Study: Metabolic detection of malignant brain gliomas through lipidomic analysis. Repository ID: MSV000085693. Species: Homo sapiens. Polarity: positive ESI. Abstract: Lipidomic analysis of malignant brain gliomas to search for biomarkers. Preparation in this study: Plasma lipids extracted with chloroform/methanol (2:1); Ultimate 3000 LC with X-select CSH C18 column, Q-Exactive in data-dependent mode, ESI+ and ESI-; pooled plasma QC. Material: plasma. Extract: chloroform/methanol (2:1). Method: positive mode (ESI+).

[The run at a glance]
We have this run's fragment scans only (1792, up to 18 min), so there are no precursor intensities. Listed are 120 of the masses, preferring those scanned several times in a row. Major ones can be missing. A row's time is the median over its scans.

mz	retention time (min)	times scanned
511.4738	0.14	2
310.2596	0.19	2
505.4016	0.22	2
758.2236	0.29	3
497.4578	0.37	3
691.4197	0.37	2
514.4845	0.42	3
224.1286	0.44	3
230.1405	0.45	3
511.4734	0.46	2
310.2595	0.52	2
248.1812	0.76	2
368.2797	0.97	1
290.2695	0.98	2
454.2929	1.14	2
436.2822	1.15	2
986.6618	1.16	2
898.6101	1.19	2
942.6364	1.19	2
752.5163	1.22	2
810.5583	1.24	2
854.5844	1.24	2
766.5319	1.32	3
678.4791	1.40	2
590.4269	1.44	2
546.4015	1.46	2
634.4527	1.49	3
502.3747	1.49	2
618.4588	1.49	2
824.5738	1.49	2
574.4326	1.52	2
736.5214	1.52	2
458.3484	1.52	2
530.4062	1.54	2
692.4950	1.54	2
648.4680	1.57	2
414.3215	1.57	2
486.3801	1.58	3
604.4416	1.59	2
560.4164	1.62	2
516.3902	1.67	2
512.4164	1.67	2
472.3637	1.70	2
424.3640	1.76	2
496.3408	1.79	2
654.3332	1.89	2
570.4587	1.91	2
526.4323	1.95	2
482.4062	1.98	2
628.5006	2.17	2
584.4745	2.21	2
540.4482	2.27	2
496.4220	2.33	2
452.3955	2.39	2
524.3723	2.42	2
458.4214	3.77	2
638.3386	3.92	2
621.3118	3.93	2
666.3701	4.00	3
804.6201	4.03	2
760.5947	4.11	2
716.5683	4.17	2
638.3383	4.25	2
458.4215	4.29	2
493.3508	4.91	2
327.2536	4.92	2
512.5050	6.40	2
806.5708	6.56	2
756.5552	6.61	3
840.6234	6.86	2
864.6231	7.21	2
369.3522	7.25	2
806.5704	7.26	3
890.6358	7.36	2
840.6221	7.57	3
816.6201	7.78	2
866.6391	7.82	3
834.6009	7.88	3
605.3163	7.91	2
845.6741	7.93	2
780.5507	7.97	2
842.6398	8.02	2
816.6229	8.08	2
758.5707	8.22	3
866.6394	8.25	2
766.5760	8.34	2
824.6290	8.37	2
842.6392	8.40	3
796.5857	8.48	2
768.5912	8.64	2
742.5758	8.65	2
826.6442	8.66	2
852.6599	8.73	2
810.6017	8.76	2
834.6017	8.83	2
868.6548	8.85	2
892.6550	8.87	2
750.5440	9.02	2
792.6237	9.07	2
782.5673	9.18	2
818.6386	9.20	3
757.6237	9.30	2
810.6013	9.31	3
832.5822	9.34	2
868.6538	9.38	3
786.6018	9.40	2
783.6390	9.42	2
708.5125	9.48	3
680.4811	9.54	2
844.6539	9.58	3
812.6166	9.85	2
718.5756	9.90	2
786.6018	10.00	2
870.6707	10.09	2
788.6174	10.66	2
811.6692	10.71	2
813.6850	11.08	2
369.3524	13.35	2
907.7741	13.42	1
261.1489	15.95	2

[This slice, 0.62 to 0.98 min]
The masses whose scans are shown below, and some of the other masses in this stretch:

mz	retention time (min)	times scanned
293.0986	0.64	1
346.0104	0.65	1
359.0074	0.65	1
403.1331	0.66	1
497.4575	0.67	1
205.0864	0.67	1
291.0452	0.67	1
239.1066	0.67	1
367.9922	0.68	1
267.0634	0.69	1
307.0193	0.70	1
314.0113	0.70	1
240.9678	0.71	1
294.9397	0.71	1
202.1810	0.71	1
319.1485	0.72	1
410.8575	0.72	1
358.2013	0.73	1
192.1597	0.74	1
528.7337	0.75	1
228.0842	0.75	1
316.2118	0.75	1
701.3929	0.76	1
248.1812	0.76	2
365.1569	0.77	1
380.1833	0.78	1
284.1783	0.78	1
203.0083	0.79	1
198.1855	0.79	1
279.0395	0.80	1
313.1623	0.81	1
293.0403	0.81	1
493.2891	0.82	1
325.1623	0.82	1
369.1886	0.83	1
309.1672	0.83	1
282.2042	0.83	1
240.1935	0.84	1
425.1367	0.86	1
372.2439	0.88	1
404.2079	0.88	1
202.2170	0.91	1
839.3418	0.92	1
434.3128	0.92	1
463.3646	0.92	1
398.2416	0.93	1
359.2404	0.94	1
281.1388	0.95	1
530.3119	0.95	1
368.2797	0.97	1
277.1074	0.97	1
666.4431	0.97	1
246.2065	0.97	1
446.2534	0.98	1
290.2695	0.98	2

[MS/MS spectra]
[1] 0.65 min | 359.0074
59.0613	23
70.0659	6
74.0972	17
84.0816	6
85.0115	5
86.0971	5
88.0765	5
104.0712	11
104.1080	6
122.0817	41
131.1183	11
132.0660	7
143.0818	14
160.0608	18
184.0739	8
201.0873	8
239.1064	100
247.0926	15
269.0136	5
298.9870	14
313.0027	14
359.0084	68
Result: Neutral losses: CH2O2 to 313.0027, C2H4O2 to 298.9870. Low-mass fragments fit 143.0818 C6H11N2O2+, 132.0660 C5H10NO3+, 131.1183 C6H15N2O+, 122.0817 C4H12NO3+, 104.1080 C5H14NO+, 104.0712 C4H10NO2+, 86.0971 C5H12N+, 84.0816 C5H10N+, 74.0972 C4H12N+, 70.0659 C4H8N+.

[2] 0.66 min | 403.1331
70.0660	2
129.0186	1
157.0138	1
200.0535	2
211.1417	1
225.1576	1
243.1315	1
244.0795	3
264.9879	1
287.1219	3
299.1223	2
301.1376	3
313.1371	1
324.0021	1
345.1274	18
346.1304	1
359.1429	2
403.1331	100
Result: Level 2: EGTA | C14H24N2O10 | [M+Na]+ | O=C(O)CN(CCOCCOCCN(CC(=O)O)CC(=O)O)CC(=O)O.
Peak formulas, by exact mass:
  403.1331 C14H24N2NaO10+ (precursor)
  301.1376 C11H22N2NaO6+
  299.1223 C11H20N2NaO6+
  287.1219 C10H20N2NaO6+
  244.0795 C8H15NNaO6+
  225.1576 C10H22N2NaO2+
  200.0535 C6H11NNaO5+
  70.0660 C4H8N+

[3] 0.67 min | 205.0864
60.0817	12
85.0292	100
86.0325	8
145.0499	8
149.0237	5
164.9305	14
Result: Ion formula probably C12H13O3+.
Candidates for C12H14O4 [M+H-H2O]+, with the chance of each:
  Monobutyl phthalate, CCCCOC(=O)c1ccccc1C(=O)O 14%
  none of these 86%
Peak formulas, by exact mass:
  149.0237 C8H5O3+ (loss of C4H8)
  85.0292 C4H5O2+

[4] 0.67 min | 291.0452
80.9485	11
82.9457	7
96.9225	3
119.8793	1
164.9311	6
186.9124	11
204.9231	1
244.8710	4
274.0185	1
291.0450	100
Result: Reads as inorganic or metal-containing ion.

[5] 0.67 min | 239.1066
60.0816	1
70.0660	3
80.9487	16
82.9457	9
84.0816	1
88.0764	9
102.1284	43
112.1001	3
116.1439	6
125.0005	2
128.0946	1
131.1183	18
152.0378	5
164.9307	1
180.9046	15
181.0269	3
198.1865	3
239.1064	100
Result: Best structure, with high confidence: 4-(2-Hydroxyethyl)-1-piperazineethanesulfonic acid, O=S(=O)(O)CCN1CCN(CCO)CC1 (C8H18N2O4S, [M+H]+).
Candidates for C8H18N2O4S [M+H]+, with the chance of each:
  4-(2-Hydroxyethyl)-1-piperazineethanesulfonic acid, O=S(=O)(O)CCN1CCN(CCO)CC1 96%
  none of these 4%
Peak formulas, by exact mass:
  239.1064 C8H19N2O4S+ (precursor)
  152.0378 C4H10NO3S+ (loss of C4H9NO)
  131.1183 C6H15N2O+ (piece *N1CCN(CCO)CC1)
  116.1439 C7H18N+
  102.1284 C6H16N+
  88.0764 C4H10NO+
  70.0660 C4H8N+

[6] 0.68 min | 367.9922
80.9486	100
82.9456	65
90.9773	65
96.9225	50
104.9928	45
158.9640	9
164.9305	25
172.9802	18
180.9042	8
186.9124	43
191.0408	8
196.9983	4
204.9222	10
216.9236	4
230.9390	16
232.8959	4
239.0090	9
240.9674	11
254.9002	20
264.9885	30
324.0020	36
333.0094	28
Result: Reads as inorganic or metal-containing ion.

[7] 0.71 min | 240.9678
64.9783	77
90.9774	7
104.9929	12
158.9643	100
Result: Probably not a sample metabolite as such: salt cluster ion, C4H3O4F3Na3+.

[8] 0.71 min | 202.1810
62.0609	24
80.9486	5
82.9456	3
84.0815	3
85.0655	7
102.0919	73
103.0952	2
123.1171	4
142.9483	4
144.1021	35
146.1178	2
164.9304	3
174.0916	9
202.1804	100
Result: Tentatively 4-Hydroxy-1-(2-hydroxyethyl)-2,2,6,6-tetramethylpiperidine, CC1(C)CC(O)CC(C)(C)N1CCO (C11H23NO2, [M+H]+).
Candidates for C11H23NO2 [M+H]+, with the chance of each:
  4-Hydroxy-1-(2-hydroxyethyl)-2,2,6,6-tetramethylpiperidine, CC1(C)CC(O)CC(C)(C)N1CCO 55%
  1-(1-hydroxyethyl)-2,2,6,6-tetramethylpiperidin-4-ol, CC(O)N1C(C)(C)CC(O)CC1(C)C 5%
  none of these 40%
Peak formulas, by exact mass:
  202.1804 C11H24NO2+ (precursor)
  144.1021 C7H14NO2+ (loss of C4H10)
  123.1171 C9H15+
  102.0919 C5H12NO+
  85.0655 C5H9O+
  84.0815 C5H10N+
  62.0609 C2H8NO+

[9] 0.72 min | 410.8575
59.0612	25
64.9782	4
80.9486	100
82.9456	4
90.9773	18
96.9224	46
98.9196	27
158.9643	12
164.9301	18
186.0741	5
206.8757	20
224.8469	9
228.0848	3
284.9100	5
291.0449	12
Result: Reads as inorganic or metal-containing ion.

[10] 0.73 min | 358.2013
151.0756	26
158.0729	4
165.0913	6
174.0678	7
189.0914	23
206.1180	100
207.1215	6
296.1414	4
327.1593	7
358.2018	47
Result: Putatively Laudanosine (C21H27NO4, [M+H]+): COc1ccc(CC2c3cc(OC)c(OC)cc3CCN2C)cc1OC Stereochemistry is not determined. Belongs to Organoheterocyclic compounds / Isoquinolines and derivatives.
Peak formulas, by exact mass:
  358.2018 C21H28NO4+ (precursor)
  206.1180 C12H16NO2+ (piece *C1c2cc(OC)c(OC)cc2CCN1C)
  189.0914 C12H13O2+
  165.0913 C10H13O2+
  151.0756 C9H11O2+ (piece *Cc1ccc(OC)c(OC)c1)

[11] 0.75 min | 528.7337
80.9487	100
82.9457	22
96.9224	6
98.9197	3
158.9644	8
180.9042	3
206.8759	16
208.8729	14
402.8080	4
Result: Reads as inorganic or metal-containing ion.

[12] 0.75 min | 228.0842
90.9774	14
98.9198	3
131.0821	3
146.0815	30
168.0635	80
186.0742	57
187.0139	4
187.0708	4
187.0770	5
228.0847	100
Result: Neutral losses: C2H2O to 186.0742, C2H4O2 to 168.0635. Low-mass fragments fit 146.0815 C6H12NO3+.

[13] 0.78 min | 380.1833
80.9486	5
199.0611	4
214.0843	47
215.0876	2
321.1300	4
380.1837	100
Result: Appears at about the same time as scan 10, and together they fit one molecule, C21H27NO4, as [M+H]+ there and [M+Na]+ here. Tentatively Laudanosine, COc1ccc(CC2c3cc(OC)c(OC)cc3CCN2C)cc1OC (C21H27NO4, [M+Na]+).
Candidates for C21H27NO4 [M+Na]+, with the chance of each:
  Laudanosine, COc1ccc(CC2c3cc(OC)c(OC)cc3CCN2C)cc1OC 67%
  COc1cc2c(cc1OC)C(Cc1cccc(OC)c1OC)N(C)CC2 5%
  none of these 28%
Peak formulas, by exact mass:
  380.1837 C21H27NNaO4+ (precursor)
  214.0843 C11H13NNaO2+

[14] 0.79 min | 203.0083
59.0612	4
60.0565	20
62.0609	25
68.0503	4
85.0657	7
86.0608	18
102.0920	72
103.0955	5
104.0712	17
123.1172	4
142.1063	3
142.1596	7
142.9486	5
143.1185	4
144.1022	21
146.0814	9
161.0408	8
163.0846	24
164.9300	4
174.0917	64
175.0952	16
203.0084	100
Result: Unassigned.

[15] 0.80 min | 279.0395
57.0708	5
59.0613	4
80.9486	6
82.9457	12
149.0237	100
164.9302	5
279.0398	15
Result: Low-mass fragments fit 149.0237 C8H5O3+. Often a marker: 149.0237 (phthalate); isomers are possible.

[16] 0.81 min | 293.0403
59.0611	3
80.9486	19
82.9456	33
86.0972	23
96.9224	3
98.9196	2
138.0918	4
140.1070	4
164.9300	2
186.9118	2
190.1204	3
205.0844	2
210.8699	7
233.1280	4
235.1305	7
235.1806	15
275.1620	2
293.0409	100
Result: Low-mass fragments fit 86.0972 C5H12N+, 59.0611 C2H7N2+. Often a marker: 86.0972 (leucine or isoleucine immonium); isomers are possible.

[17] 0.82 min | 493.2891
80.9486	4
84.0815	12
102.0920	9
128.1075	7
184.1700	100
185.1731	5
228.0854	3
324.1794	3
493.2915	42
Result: Low-mass fragments fit 128.1075 C7H14NO+, 102.0920 C5H12NO+, 84.0815 C5H10N+.

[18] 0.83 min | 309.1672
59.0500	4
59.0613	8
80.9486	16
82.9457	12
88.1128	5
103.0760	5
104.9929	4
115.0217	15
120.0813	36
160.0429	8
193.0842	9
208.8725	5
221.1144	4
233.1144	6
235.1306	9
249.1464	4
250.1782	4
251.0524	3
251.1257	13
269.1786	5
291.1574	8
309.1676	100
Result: Neutral losses: H2O to 291.1574, C2H4O2 to 249.1464. Low-mass fragments fit 120.0813 C8H10N+, 103.0760 C5H11O2+, 88.1128 C5H14N+. Often a marker: 120.0813 (phenylalanine immonium); isomers are possible.

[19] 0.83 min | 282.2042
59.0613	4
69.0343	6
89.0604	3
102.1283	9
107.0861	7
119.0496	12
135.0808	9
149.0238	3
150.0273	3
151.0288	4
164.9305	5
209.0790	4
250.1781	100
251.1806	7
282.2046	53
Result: Neutral losses: CH4O to 250.1781. Low-mass fragments fit 102.1283 C6H16N+, 69.0343 C4H5O+.

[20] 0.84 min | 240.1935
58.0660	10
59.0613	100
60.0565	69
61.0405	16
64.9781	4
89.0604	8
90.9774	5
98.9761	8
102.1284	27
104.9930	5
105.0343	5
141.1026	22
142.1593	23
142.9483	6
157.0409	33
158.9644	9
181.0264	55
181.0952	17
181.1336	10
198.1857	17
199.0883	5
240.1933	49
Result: Ion formula C12H27NNaO2+; adduct and structure open. This ion alone may not settle the call. Much of the strong signal is not assigned to this ion.

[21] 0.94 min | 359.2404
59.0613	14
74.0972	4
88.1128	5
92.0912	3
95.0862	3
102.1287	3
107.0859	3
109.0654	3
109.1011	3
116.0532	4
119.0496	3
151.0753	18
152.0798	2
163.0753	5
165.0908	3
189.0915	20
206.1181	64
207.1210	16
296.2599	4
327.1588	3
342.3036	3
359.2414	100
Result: Ion formula C17H36NaO6+; adduct and structure open. This ion alone may not settle the call.

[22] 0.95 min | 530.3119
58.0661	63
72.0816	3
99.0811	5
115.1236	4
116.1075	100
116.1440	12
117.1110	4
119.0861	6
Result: Low-mass fragments fit 119.0861 C9H11+, 116.1440 C7H18N+, 116.1075 C6H14NO+, 99.0811 C6H11O+.

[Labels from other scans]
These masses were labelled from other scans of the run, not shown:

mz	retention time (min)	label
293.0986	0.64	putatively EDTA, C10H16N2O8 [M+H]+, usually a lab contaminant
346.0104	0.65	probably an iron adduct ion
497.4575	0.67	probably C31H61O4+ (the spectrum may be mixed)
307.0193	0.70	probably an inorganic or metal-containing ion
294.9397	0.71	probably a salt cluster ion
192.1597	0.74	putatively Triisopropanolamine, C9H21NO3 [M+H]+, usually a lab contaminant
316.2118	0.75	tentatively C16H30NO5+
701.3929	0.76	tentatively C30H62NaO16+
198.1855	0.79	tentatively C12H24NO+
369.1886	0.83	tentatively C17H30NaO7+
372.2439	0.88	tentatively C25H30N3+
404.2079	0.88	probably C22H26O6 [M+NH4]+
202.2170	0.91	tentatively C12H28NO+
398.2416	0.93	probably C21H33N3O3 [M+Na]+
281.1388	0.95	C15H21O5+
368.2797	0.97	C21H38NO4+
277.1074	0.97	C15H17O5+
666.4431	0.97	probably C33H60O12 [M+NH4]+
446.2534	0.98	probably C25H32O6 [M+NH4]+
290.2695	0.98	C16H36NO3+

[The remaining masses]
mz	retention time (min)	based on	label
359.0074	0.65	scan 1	no label
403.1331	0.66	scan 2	putatively EGTA, C14H24N2O10 [M+Na]+, usually a lab contaminant
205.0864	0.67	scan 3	tentatively C12H13O3+
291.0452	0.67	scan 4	probably an inorganic or metal-containing ion
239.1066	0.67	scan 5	4-(2-Hydroxyethyl)-1-piperazineethanesulfonic acid, C8H18N2O4S [M+H]+, usually a lab contaminant
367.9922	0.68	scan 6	probably an inorganic or metal-containing ion
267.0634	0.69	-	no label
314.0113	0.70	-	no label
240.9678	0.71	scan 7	probably a salt cluster ion
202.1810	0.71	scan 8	tentatively 4-Hydroxy-1-(2-hydroxyethyl)-2,2,6,6-tetramethylpiperidine, C11H23NO2 [M+H]+, usually a lab contaminant
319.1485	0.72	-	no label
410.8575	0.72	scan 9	probably an inorganic or metal-containing ion
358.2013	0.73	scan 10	putatively Laudanosine, C21H27NO4 [M+H]+
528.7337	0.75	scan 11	probably an inorganic or metal-containing ion
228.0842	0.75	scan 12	no label
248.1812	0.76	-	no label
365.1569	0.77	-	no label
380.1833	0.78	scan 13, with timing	probably [M+Na]+ of the molecule that gives 358.2013 (putatively Laudanosine)
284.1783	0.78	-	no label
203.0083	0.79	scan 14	no label
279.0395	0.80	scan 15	no label
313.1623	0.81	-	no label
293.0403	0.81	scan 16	no label
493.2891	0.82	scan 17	no label
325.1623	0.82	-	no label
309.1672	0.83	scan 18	no label
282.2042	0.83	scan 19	no label
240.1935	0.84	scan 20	probably C12H27NNaO2+ (the spectrum may be mixed)
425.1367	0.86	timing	probably [M+K]+ of the molecule that gives 404.2079 (C22H26O6)
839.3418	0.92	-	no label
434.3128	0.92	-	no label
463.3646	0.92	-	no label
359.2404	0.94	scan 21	probably C17H36NaO6+
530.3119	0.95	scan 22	no label
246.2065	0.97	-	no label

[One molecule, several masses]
- At 0.73 min, 2 masses probably come from one molecule, putatively Laudanosine (C21H27NO4): 358.2013 [M+H]+ and 380.1833 [M+Na]+.
- At 0.88 min, 2 masses probably come from one molecule, C22H26O6: 404.2079 [M+NH4]+ and 425.1367 [M+K]+.